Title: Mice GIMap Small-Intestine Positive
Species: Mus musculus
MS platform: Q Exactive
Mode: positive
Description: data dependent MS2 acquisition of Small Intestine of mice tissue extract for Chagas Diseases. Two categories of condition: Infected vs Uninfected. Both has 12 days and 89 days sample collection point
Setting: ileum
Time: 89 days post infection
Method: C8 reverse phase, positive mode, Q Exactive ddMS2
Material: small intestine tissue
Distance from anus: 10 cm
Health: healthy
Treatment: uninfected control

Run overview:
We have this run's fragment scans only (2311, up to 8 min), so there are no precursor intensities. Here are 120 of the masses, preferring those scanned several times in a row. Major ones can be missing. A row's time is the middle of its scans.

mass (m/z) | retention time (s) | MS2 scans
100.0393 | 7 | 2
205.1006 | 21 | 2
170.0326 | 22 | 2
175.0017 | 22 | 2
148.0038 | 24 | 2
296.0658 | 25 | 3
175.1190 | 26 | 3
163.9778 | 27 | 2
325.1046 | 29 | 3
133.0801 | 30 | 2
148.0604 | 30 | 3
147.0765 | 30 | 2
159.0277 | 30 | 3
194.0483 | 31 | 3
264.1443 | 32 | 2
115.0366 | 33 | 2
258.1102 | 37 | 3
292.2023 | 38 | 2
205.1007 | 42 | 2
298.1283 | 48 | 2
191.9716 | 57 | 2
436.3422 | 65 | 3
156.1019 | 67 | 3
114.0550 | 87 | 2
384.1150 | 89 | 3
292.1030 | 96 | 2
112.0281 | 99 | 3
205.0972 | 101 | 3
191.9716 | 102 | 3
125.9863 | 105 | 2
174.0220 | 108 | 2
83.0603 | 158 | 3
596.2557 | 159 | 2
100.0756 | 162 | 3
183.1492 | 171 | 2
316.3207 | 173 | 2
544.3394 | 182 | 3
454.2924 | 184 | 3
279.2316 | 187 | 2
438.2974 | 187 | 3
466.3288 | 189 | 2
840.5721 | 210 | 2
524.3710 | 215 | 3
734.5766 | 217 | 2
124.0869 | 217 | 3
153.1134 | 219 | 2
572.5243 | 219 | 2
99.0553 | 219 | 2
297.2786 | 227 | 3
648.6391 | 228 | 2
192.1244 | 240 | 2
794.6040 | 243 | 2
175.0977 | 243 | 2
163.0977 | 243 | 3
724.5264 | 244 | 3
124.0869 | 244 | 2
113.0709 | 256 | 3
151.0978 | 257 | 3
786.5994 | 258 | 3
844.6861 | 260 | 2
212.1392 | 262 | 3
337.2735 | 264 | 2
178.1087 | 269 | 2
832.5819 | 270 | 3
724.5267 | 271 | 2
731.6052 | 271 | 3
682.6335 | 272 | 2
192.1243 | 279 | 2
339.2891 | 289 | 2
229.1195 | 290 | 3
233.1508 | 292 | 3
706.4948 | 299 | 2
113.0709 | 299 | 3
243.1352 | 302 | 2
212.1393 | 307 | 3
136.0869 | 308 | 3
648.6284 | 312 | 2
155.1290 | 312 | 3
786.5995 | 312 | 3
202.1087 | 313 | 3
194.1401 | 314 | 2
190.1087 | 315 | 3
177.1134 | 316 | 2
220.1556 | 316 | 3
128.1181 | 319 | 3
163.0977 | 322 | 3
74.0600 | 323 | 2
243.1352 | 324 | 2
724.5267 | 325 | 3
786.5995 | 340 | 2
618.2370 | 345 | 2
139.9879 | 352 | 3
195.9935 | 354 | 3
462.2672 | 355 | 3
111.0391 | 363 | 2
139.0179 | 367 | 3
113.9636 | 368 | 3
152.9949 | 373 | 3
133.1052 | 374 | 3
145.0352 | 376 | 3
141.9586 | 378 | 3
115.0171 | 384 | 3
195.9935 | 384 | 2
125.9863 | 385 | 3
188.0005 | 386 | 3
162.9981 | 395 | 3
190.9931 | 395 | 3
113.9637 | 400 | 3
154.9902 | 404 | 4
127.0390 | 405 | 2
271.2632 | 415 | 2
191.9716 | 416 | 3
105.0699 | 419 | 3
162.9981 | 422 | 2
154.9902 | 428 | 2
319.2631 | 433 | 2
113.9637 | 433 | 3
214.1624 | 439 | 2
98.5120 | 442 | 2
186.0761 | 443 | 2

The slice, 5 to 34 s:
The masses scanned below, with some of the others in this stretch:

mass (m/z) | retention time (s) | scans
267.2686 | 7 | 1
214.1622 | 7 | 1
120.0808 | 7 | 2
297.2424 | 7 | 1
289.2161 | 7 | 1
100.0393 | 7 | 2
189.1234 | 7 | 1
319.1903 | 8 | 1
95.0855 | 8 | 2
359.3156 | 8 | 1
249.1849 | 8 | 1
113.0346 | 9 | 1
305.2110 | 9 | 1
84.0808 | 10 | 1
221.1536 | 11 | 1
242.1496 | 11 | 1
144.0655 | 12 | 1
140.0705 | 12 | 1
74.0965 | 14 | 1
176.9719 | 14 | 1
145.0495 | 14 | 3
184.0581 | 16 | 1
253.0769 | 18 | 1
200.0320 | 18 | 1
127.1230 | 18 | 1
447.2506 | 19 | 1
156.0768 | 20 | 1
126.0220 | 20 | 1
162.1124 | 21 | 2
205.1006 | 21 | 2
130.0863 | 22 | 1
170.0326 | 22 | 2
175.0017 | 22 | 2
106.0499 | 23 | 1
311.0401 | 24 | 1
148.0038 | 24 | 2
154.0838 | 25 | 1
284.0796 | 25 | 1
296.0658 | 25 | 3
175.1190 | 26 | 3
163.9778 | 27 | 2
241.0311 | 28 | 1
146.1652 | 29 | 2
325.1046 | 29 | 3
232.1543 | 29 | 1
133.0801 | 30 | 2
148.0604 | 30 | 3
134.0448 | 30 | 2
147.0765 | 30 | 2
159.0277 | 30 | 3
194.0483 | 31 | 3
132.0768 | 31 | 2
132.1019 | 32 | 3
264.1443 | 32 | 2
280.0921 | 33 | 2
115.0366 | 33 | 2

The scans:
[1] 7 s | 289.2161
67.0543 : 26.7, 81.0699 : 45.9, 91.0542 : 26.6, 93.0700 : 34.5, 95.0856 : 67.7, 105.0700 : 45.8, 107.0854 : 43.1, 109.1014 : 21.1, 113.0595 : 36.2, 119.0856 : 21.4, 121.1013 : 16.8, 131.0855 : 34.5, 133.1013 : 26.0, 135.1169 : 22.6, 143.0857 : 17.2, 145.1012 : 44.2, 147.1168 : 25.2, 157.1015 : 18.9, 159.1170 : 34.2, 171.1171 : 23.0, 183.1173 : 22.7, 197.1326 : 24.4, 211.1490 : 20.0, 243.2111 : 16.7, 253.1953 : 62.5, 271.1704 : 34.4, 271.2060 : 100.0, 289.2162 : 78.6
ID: The ion is C19H29O2+. Likely class: Steroids and steroid derivatives.
Peak formulas, by exact mass:
  67.0543 = C5H7+
  81.0699 = C6H9+
  91.0542 = C7H7+
  93.0700 = C7H9+
  95.0856 = C7H11+
  105.0700 = C8H9+
  107.0854 = C8H11+
  109.1014 = C8H13+
  113.0595 = C6H9O2+
  119.0856 = C9H11+
  121.1013 = C9H13+
  131.0855 = C10H11+
  133.1013 = C10H13+
  135.1169 = C10H15+
  143.0857 = C11H11+
  145.1012 = C11H13+
  147.1168 = C11H15+
  157.1015 = C12H13+
  159.1170 = C12H15+
  171.1171 = C13H15+
  211.1490 = C16H19+
  243.2111 = C18H27+ (loss of CH2O2)
  253.1953 = C19H25+ (loss of 2 H2O)
  271.2060 = C19H27O+ (loss of H2O)
  289.2162 = C19H29O2+ (precursor)

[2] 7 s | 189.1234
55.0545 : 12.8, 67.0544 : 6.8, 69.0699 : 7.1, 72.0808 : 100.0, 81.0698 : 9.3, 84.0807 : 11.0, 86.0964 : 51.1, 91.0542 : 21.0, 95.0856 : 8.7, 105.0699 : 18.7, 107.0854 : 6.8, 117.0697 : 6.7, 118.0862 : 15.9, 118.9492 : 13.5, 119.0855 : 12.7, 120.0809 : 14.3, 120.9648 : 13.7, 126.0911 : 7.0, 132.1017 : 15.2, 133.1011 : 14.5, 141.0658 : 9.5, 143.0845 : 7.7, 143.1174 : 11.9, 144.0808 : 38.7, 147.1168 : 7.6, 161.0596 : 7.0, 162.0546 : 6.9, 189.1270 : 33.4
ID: C8H17N2O3+; most likely C8H16N2O3 as [M+H]+. No structure assigned.
Peak formulas, by exact mass:
  55.0545 = C4H7+
  67.0544 = C5H7+
  69.0699 = C5H9+
  72.0808 = C4H10N+
  81.0698 = C6H9+
  84.0807 = C5H10N+
  86.0964 = C5H12N+
  91.0542 = C7H7+
  95.0856 = C7H11+ (loss of CH6N2O3)
  118.0862 = C5H12NO2+ (loss of C3H5NO)
  126.0911 = C7H12NO+ (loss of CH5NO2)
  132.1017 = C6H14NO2+ (loss of C2H3NO)
  141.0658 = C6H9N2O2+
  143.1174 = C7H15N2O+ (loss of CH2O2)

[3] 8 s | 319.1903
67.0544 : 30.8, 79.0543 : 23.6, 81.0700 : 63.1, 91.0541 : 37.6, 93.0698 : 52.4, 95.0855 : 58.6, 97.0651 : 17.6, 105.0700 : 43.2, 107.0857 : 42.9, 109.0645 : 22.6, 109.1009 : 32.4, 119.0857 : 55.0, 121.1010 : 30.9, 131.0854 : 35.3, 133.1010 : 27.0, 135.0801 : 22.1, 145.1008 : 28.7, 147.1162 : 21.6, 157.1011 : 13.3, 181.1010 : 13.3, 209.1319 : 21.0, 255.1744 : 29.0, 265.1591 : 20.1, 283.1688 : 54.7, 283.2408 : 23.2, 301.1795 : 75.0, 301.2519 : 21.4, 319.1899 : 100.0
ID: The ion is C19H27O4+.
Peak formulas, by exact mass:
  67.0544 = C5H7+
  79.0543 = C6H7+
  81.0700 = C6H9+
  91.0541 = C7H7+
  93.0698 = C7H9+
  95.0855 = C7H11+
  97.0651 = C6H9O+
  105.0700 = C8H9+
  107.0857 = C8H11+
  109.0645 = C7H9O+
  109.1009 = C8H13+
  119.0857 = C9H11+
  121.1010 = C9H13+
  131.0854 = C10H11+
  133.1010 = C10H13+
  135.0801 = C9H11O+
  145.1008 = C11H13+
  147.1162 = C11H15+
  157.1011 = C12H13+
  209.1319 = C16H17+
  255.1744 = C18H23O+ (loss of CH2O2 + H2O)
  265.1591 = C19H21O+ (loss of 3 H2O)
  283.1688 = C19H23O2+ (loss of 2 H2O)
  301.1795 = C19H25O3+ (loss of H2O)
  319.1899 = C19H27O4+ (precursor)

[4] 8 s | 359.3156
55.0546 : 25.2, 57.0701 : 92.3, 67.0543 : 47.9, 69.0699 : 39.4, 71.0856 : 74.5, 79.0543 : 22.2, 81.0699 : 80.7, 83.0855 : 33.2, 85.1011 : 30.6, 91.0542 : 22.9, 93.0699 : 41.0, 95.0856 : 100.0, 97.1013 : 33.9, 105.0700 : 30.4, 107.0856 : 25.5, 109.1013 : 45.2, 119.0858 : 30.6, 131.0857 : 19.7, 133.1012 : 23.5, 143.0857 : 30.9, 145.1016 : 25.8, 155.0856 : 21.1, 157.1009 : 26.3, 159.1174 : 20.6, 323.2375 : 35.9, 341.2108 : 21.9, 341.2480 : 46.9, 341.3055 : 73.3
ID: Level 3: C21H42O4 | [M+H]+ | MG 18:0 or isomer. Class: monoacylglycerol.
Peak formulas, by exact mass:
  55.0546 = C4H7+
  57.0701 = C4H9+
  67.0543 = C5H7+
  69.0699 = C5H9+
  71.0856 = C5H11+
  79.0543 = C6H7+
  81.0699 = C6H9+
  83.0855 = C6H11+
  85.1011 = C6H13+
  93.0699 = C7H9+
  95.0856 = C7H11+
  97.1013 = C7H13+
  107.0856 = C8H11+
  109.1013 = C8H13+
  119.0858 = C9H11+
  341.3055 = C21H41O3+ (loss of H2O)

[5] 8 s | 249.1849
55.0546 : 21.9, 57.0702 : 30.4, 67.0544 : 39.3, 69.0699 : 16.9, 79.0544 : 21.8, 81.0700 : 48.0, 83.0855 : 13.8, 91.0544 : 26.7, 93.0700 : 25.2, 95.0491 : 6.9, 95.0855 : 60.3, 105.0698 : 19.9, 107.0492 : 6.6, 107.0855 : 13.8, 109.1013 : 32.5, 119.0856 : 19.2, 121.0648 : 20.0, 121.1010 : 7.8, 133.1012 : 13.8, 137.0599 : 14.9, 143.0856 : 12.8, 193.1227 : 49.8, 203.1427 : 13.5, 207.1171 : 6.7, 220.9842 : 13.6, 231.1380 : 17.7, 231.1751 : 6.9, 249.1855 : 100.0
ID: C16H25O2+; most likely C16H24O2 as [M+H]+. No structure assigned.
Peak formulas, by exact mass:
  55.0546 = C4H7+
  57.0702 = C4H9+
  67.0544 = C5H7+
  69.0699 = C5H9+
  79.0544 = C6H7+
  81.0700 = C6H9+
  83.0855 = C6H11+
  91.0544 = C7H7+
  93.0700 = C7H9+
  95.0491 = C6H7O+
  95.0855 = C7H11+
  105.0698 = C8H9+
  107.0492 = C7H7O+
  107.0855 = C8H11+
  109.1013 = C8H13+
  119.0856 = C9H11+
  121.0648 = C8H9O+
  121.1010 = C9H13+
  133.1012 = C10H13+
  137.0599 = C8H9O2+
  193.1227 = C12H17O2+ (loss of C4H8)
  203.1427 = C14H19O+ (loss of C2H6O)
  231.1751 = C16H23O+ (loss of H2O)
  249.1855 = C16H25O2+ (precursor)
Ranked candidates for C16H24O2 [M+H]+:
  3',5'-Bis(tert-butyl)-4'-hydroxyacetophenone, CC(=O)c1cc(C(C)(C)C)c(O)c(C(C)(C)C)c1 0.22
  1-(3,5-ditert-butyl-2-hydroxyphenyl)ethanone, CC(=O)c1cc(C(C)(C)C)cc(C(C)(C)C)c1O 0.05
  other 0.73

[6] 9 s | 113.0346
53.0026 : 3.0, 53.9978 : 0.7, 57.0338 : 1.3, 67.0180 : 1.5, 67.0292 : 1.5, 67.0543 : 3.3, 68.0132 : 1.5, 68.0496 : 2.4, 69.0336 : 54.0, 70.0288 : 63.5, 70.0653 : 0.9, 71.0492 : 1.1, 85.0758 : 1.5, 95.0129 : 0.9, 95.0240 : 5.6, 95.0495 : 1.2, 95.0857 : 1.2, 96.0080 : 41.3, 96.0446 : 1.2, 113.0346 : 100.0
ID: The ion is C4H5N2O2+. Likely class: Diazines.
Peak formulas, by exact mass:
  53.0026 = C3HO+ (loss of CH4N2O)
  70.0288 = C3H4NO+ (loss of HNCO)
  95.0240 = C4H3N2O+ (loss of H2O)
  96.0080 = C4H2NO2+ (loss of NH3)
  113.0346 = C4H5N2O2+ (precursor)

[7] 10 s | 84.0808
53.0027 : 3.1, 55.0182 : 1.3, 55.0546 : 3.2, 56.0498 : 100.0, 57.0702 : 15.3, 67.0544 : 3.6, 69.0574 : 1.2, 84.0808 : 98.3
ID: The ion is C5H10N+.
Peak formulas, by exact mass:
  56.0498 = C3H6N+ (loss of C2H4)
  57.0702 = C4H9+ (loss of HCN)
  84.0808 = C5H10N+ (precursor)

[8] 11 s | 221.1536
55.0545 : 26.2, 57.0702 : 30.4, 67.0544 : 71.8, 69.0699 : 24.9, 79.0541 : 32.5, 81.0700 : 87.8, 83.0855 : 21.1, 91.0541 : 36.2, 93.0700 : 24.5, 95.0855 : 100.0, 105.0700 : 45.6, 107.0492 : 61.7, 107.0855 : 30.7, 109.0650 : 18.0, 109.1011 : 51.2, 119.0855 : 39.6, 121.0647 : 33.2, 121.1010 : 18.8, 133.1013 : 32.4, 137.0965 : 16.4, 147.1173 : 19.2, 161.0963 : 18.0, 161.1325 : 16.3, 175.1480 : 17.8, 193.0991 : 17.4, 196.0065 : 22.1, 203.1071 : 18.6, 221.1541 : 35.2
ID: The ion is best explained as C14H21O2+.
Peak formulas, by exact mass:
  55.0545 = C4H7+
  57.0702 = C4H9+
  67.0544 = C5H7+
  69.0699 = C5H9+
  79.0541 = C6H7+
  81.0700 = C6H9+
  83.0855 = C6H11+
  91.0541 = C7H7+
  93.0700 = C7H9+
  95.0855 = C7H11+
  105.0700 = C8H9+
  107.0492 = C7H7O+
  107.0855 = C8H11+
  109.0650 = C7H9O+
  109.1011 = C8H13+
  119.0855 = C9H11+
  121.0647 = C8H9O+
  121.1010 = C9H13+
  133.1013 = C10H13+ (loss of C4H8O2)
  137.0965 = C9H13O+ (loss of C5H8O)
  147.1173 = C11H15+ (loss of C3H6O2)
  161.0963 = C11H13O+ (loss of C3H8O)
  161.1325 = C12H17+ (loss of C2H4O2)
  175.1480 = C13H19+ (loss of CH2O2)
  221.1541 = C14H21O2+ (precursor)

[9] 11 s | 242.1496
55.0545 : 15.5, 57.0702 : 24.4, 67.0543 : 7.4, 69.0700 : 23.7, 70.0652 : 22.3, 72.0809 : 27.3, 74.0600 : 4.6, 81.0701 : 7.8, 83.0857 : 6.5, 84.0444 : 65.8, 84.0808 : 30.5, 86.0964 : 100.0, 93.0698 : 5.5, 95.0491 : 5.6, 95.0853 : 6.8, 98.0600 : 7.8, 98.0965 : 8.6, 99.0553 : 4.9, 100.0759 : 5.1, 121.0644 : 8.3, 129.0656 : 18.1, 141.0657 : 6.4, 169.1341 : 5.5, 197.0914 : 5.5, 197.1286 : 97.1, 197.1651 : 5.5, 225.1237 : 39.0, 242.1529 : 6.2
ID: C11H20N3O3+; most likely C11H19N3O3 as [M+H]+. No structure assigned. Likely class: Carboxylic acids and derivatives.
Peak formulas, by exact mass:
  55.0545 = C4H7+
  57.0702 = C4H9+
  67.0543 = C5H7+
  69.0700 = C5H9+
  70.0652 = C4H8N+
  72.0809 = C4H10N+
  74.0600 = C3H8NO+
  81.0701 = C6H9+
  83.0857 = C6H11+
  84.0444 = C4H6NO+
  84.0808 = C5H10N+
  86.0964 = C5H12N+
  93.0698 = C7H9+
  95.0491 = C6H7O+
  95.0853 = C7H11+
  98.0600 = C5H8NO+
  98.0965 = C6H12N+
  99.0553 = C4H7N2O+
  100.0759 = C5H10NO+
  121.0644 = C8H9O+
  129.0656 = C5H9N2O2+
  141.0657 = C6H9N2O2+
  169.1341 = C9H17N2O+ (loss of C2H3NO2)
  197.0914 = C9H13N2O3+ (loss of C2H7N)
  197.1286 = C10H17N2O2+ (loss of CH3NO)
  225.1237 = C11H17N2O3+ (loss of NH3)
Ranked candidates for C11H19N3O3 [M+H]+:
  CC(C)CC1NC(=O)C(CCC(N)=O)NC1=O 0.45
  3-(5-butan-2-yl-3,6-dioxopiperazin-2-yl)propanamide, CCC(C)C1NC(=O)C(CCC(N)=O)NC1=O (in silico) 0.07
  other 0.48

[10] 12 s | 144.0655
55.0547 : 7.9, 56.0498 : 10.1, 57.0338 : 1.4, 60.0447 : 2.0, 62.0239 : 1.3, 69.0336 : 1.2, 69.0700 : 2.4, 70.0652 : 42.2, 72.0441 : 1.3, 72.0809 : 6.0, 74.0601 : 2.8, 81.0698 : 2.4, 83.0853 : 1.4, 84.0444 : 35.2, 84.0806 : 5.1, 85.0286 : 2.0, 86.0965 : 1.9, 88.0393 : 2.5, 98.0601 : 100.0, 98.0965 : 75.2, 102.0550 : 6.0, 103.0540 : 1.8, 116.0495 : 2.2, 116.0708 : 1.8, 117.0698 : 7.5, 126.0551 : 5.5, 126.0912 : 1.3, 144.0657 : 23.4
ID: The ion is C6H10NO3+.
Peak formulas, by exact mass:
  55.0547 = C4H7+ (loss of C2H3NO3)
  56.0498 = C3H6N+ (loss of C3H4O3)
  70.0652 = C4H8N+ (loss of C2H2O3)
  72.0809 = C4H10N+ (loss of C2O3)
  84.0444 = C4H6NO+ (loss of C2H4O2)
  98.0601 = C5H8NO+ (loss of CH2O2)
  102.0550 = C4H8NO2+ (loss of C2H2O)
  126.0551 = C6H8NO2+ (loss of H2O)
  144.0657 = C6H10NO3+ (precursor)

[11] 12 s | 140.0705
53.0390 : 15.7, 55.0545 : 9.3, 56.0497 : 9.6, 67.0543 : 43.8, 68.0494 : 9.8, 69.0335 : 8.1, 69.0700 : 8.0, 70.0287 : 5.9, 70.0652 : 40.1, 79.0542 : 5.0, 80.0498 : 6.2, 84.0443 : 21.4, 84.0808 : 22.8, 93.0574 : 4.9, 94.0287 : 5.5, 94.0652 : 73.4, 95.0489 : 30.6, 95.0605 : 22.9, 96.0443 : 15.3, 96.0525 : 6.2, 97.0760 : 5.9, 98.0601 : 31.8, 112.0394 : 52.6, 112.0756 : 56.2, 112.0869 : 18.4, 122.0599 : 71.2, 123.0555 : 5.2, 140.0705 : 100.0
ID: The ion is C7H10NO2+.
Peak formulas, by exact mass:
  53.0390 = C4H5+ (loss of C3H5NO2)
  55.0545 = C4H7+ (loss of C3H3NO2)
  56.0497 = C3H6N+ (loss of C4H4O2)
  67.0543 = C5H7+ (loss of C2H3NO2)
  68.0494 = C4H6N+ (loss of C3H4O2)
  69.0335 = C4H5O+ (loss of C3H5NO)
  69.0700 = C5H9+ (loss of C2HNO2)
  70.0287 = C3H4NO+ (loss of C4H6O)
  70.0652 = C4H8N+ (loss of C3H2O2)
  79.0542 = C6H7+ (loss of CH3NO2)
  80.0498 = C5H6N+ (loss of C2H4O2)
  84.0443 = C4H6NO+ (loss of C3H4O)
  84.0808 = C5H10N+ (loss of C2O2)
  94.0287 = C5H4NO+ (loss of C2H6O)
  94.0652 = C6H8N+ (loss of CH2O2)
  95.0489 = C6H7O+ (loss of CH3NO)
  96.0443 = C5H6NO+ (loss of C2H4O)
  98.0601 = C5H8NO+ (loss of C2H2O)
  112.0394 = C5H6NO2+ (loss of C2H4)
  112.0756 = C6H10NO+ (loss of CO)
  122.0599 = C7H8NO+ (loss of H2O)
  140.0705 = C7H10NO2+ (precursor)

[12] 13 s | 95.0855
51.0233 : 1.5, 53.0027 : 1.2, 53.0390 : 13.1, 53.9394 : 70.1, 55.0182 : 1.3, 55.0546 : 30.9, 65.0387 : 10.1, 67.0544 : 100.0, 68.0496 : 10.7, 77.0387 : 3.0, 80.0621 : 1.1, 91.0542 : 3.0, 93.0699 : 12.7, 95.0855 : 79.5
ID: The ion is C7H11+. A better scan would help confirm this.
Peak formulas, by exact mass:
  53.0390 = C4H5+ (loss of C3H6)
  55.0546 = C4H7+ (loss of C3H4)
  65.0387 = C5H5+ (loss of C2H6)
  67.0544 = C5H7+ (loss of C2H4)
  95.0855 = C7H11+ (precursor)
Ranked candidates for C7H12O [M+H-H2O]+:
  2E,4Z-Heptadien-1-ol, CCC=CC=CCO 0.12
  other 0.88

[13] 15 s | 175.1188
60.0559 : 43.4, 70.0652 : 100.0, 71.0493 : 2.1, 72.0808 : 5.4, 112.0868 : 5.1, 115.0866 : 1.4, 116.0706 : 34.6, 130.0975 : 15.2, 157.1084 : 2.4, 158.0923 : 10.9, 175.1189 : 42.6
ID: C6H14N4O2, seen as [M+H]+. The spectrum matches Arginine, N=C(N)NCCCC(N)C(=O)O (MSI level 2). Class: Organic acids and derivatives / Carboxylic acids and derivatives.
Peak formulas, by exact mass:
  70.0652 = C4H8N+
  71.0493 = C4H7O+
  72.0808 = C4H10N+
  112.0868 = C5H10N3+ (loss of CH5NO2)
  115.0866 = C5H11N2O+ (loss of CH4N2O)
  116.0706 = C5H10NO2+ (piece *CCCC(N)C(=O)O)
  130.0975 = C5H12N3O+ (loss of CH3NO)
  158.0923 = C6H12N3O2+ (loss of NH3)
  175.1189 = C6H15N4O2+ (precursor)

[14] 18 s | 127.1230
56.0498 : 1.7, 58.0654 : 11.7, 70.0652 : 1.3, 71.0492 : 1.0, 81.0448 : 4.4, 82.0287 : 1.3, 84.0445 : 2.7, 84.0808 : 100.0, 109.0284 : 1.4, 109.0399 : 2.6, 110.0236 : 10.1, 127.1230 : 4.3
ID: The ion is C7H15N2+.
Peak formulas, by exact mass:
  58.0654 = C3H8N+ (loss of C4H7N)
  84.0808 = C5H10N+ (loss of C2H5N)
  127.1230 = C7H15N2+ (precursor)

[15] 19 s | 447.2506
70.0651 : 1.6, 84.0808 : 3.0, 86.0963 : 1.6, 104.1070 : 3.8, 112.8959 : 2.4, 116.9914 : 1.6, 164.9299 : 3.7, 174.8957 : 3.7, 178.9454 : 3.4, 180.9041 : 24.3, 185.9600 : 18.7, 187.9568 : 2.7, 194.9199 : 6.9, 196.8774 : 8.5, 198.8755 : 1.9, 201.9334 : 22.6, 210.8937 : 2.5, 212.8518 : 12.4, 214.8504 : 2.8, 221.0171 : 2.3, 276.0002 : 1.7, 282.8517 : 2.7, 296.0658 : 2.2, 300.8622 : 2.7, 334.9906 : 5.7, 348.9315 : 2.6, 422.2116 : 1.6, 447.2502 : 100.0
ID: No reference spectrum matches. No confident formula. Small ions: 104.1070 C5H14NO+, 86.0963 C5H12N+, 84.0808 C5H10N+, 70.0651 C4H8N+. Possible markers: 104.1070 (choline).

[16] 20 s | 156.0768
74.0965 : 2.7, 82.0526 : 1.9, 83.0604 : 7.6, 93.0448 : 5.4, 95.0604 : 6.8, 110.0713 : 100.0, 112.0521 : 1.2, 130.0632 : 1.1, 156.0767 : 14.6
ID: [M+H]+, C6H9N3O2, [nH]1cncc1CC(N)C(=O)O, histidine [level 2] Stereochemistry is not determined. (Organic acids and derivatives / Carboxylic acids and derivatives).
Peak formulas, by exact mass:
  83.0604 = C4H7N2+ (piece *Cc1cnc[nH]1)
  93.0448 = C5H5N2+ (loss of CH5NO2)
  95.0604 = C5H7N2+ (loss of CH3NO2)
  110.0713 = C5H8N3+ histidine immonium
  156.0767 = C6H10N3O2+ (precursor)

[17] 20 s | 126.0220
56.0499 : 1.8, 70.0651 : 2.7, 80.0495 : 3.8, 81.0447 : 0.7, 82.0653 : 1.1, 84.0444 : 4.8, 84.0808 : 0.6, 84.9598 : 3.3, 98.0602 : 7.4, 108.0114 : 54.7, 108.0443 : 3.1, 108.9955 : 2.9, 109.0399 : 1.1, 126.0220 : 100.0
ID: C2H7NO3S, seen as [M+H]+; assigned to Taurine, NCCS(=O)(=O)O. Likely class: Organic sulfonic acids and derivatives.
Peak formulas, by exact mass:
  108.0114 = C2H6NO2S+ (loss of H2O)
  108.9955 = C2H5O3S+ (loss of NH3)
  126.0220 = C2H8NO3S+ (precursor)
Ranked candidates for C2H7NO3S [M+H]+:
  Taurine, NCCS(=O)(=O)O 0.98
  other 0.02

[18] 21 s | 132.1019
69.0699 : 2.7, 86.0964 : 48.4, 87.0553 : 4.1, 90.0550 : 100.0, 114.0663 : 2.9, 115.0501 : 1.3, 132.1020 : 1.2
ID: C6H14NO2+; most likely C6H13NO2 as [M+H]+. No structure assigned. Likely class: Carboxylic acids and derivatives.
Peak formulas, by exact mass:
  86.0964 = C5H12N+ (loss of CH2O2)
  90.0550 = C3H8NO2+ (loss of C3H6)
  132.1020 = C6H14NO2+ (precursor)
Ranked candidates for C6H13NO2 [M+H]+:
  2-(propan-2-ylamino)propanoic acid, CC(C)NC(C)C(=O)O 0.05
  Leucine, CC(C)CC(N)C(=O)O 0.05
  other 0.90

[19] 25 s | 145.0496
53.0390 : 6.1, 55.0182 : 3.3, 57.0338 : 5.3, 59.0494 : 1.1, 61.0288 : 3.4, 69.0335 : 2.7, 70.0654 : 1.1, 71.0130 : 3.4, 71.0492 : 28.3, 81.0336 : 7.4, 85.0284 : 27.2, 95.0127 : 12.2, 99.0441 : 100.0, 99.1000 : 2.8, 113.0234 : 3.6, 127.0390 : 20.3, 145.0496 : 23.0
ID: The ion is C6H9O4+.
Peak formulas, by exact mass:
  53.0390 = C4H5+ (loss of C2H4O4)
  57.0338 = C3H5O+ (loss of C3H4O3)
  71.0492 = C4H7O+ (loss of C2H2O3)
  81.0336 = C5H5O+ (loss of CH2O2 + H2O)
  85.0284 = C4H5O2+ (loss of C2H4O2)
  95.0127 = C5H3O2+
  99.0441 = C5H7O2+ (loss of CH2O2)
  127.0390 = C6H7O3+ (loss of H2O)
  145.0496 = C6H9O4+ (precursor)

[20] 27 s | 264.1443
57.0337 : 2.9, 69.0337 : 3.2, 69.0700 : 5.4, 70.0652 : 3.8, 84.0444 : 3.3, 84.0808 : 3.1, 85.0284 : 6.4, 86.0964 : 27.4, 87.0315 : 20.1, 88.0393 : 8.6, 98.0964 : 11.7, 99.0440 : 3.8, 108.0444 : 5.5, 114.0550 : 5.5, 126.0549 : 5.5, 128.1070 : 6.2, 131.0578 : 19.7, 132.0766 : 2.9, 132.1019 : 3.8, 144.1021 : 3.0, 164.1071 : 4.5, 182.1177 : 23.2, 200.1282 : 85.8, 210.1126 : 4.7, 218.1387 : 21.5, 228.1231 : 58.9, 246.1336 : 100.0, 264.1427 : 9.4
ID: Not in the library, but it fragments like a known compound (CC(C)CC(NC(C=O)C(O)C(O)C(O)CO)C(=O)O) offset by -30.0106 = -CH2O. 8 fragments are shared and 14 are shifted. Formula C11H21NO6, [M+H]+. The scaffold is a hypothesis.
Peak formulas, by exact mass:
  69.0337 = C4H5O+
  84.0444 = C4H6NO+
  85.0284 = C4H5O2+
  86.0964 = C5H12N+
  88.0393 = C3H6NO2+
  98.0964 = C6H12N+
  99.0440 = C5H7O2+
  114.0550 = C5H8NO2+
  126.0549 = C6H8NO2+
  128.1070 = C7H14NO+
  132.1019 = C6H14NO2+
  144.1021 = C7H14NO2+
  164.1071 = C10H14NO+
  182.1177 = C10H16NO2+
  200.1282 = C10H18NO3+ (loss of CH2O2 + H2O)
  210.1126 = C11H16NO3+ (loss of 3 H2O)
  218.1387 = C10H20NO4+ (loss of CH2O2)
  228.1231 = C11H18NO4+ (loss of 2 H2O)
  246.1336 = C11H20NO5+ (loss of H2O)
  264.1427 = C11H22NO6+ (precursor)

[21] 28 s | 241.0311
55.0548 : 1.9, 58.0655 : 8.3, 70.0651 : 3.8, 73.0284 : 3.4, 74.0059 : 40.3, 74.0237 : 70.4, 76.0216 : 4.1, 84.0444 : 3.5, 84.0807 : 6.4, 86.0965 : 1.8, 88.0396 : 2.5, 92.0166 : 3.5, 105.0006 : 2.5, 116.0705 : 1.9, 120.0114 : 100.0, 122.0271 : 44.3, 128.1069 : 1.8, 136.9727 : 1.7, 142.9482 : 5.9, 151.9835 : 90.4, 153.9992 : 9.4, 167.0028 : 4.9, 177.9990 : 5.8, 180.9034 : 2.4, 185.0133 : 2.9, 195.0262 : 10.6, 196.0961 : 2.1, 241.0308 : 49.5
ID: Cystine, C6H12N2O4S2, [M+H]+, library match (level 2). SMILES NC(CSSCC(N)C(=O)O)C(=O)O. Class: Organic acids and derivatives / Carboxylic acids and derivatives.
Peak formulas, by exact mass:
  73.0284 = C3H5O2+
  74.0059 = C2H4NS+
  74.0237 = C2H4NO2+
  76.0216 = C2H6NS+
  88.0396 = C3H6NO2+
  92.0166 = C2H6NOS+
  105.0006 = C3H5O2S+
  120.0114 = C3H6NO2S+
  122.0271 = C3H8NO2S+
  136.9727 = C3H5O2S2+
  151.9835 = C3H6NO2S2+ (loss of C3H7NO2)
  153.9992 = C3H8NO2S2+ (loss of C3H5NO2)
  177.9990 = C5H8NO2S2+ (loss of CH5NO2)
  195.0262 = C5H11N2O2S2+ (loss of CH2O2)
  241.0308 = C6H13N2O4S2+ (precursor)

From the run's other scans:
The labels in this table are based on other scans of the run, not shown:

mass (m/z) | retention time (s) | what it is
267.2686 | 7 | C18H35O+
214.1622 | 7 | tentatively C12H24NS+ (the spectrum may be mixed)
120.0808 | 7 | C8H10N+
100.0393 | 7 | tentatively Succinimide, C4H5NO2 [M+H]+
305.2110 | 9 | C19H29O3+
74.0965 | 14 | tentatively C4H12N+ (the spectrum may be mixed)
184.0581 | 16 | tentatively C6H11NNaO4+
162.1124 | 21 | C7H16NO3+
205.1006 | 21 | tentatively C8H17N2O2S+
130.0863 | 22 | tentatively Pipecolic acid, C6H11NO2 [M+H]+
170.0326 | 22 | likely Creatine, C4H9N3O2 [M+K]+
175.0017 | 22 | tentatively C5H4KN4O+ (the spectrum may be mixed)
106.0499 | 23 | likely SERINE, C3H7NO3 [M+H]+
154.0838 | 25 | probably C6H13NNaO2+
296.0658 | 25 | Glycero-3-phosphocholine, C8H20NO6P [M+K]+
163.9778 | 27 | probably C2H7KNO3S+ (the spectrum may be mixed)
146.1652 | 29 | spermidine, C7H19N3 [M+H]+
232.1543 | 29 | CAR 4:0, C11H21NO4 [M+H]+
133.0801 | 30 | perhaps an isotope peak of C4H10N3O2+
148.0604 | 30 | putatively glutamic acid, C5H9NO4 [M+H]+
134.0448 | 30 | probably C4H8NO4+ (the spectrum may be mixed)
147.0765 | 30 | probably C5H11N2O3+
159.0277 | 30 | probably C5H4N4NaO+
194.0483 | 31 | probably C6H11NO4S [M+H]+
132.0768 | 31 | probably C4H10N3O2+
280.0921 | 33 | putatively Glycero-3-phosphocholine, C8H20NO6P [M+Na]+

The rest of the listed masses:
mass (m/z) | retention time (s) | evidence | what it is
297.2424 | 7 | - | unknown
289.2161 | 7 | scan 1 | C19H29O2+
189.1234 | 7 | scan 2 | probably C8H16N2O3 [M+H]+
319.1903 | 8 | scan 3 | C19H27O4+
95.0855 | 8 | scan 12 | probably C7H11+
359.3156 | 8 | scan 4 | tentatively MG 18:0 or an isomer, C21H42O4 [M+H]+
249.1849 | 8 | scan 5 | probably C16H24O2 [M+H]+
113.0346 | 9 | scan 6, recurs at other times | C4H5N2O2+ (perhaps background, or a peak's tail)
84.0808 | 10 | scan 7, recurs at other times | C5H10N+ (perhaps background, or a peak's tail)
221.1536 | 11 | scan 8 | C14H21O2+
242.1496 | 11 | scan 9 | probably C11H19N3O3 [M+H]+
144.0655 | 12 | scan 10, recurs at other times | C6H10NO3+ (perhaps background, or a peak's tail)
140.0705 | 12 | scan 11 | C7H10NO2+
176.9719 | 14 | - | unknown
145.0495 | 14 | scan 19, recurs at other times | C6H9O4+ (perhaps background, or a peak's tail)
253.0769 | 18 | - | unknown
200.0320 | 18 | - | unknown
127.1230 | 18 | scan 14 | C7H15N2+
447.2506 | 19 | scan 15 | unknown
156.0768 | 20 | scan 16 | putatively histidine, C6H9N3O2 [M+H]+
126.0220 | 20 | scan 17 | Taurine, C2H7NO3S [M+H]+
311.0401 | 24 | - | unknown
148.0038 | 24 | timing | probably [M+Na]+ of the molecule that gives 126.0220 (Taurine)
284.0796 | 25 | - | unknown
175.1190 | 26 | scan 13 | putatively Arginine, C6H14N4O2 [M+H]+
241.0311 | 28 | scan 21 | putatively Cystine, C6H12N2O4S2 [M+H]+
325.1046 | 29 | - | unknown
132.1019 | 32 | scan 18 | probably C6H13NO2 [M+H]+
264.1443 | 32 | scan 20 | probably C11H21NO6 [M+H]+
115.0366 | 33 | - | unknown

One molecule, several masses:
- At 20 s, 2 masses probably come from one molecule, Taurine (C2H7NO3S): 126.0220 [M+H]+ and 148.0038 [M+Na]+.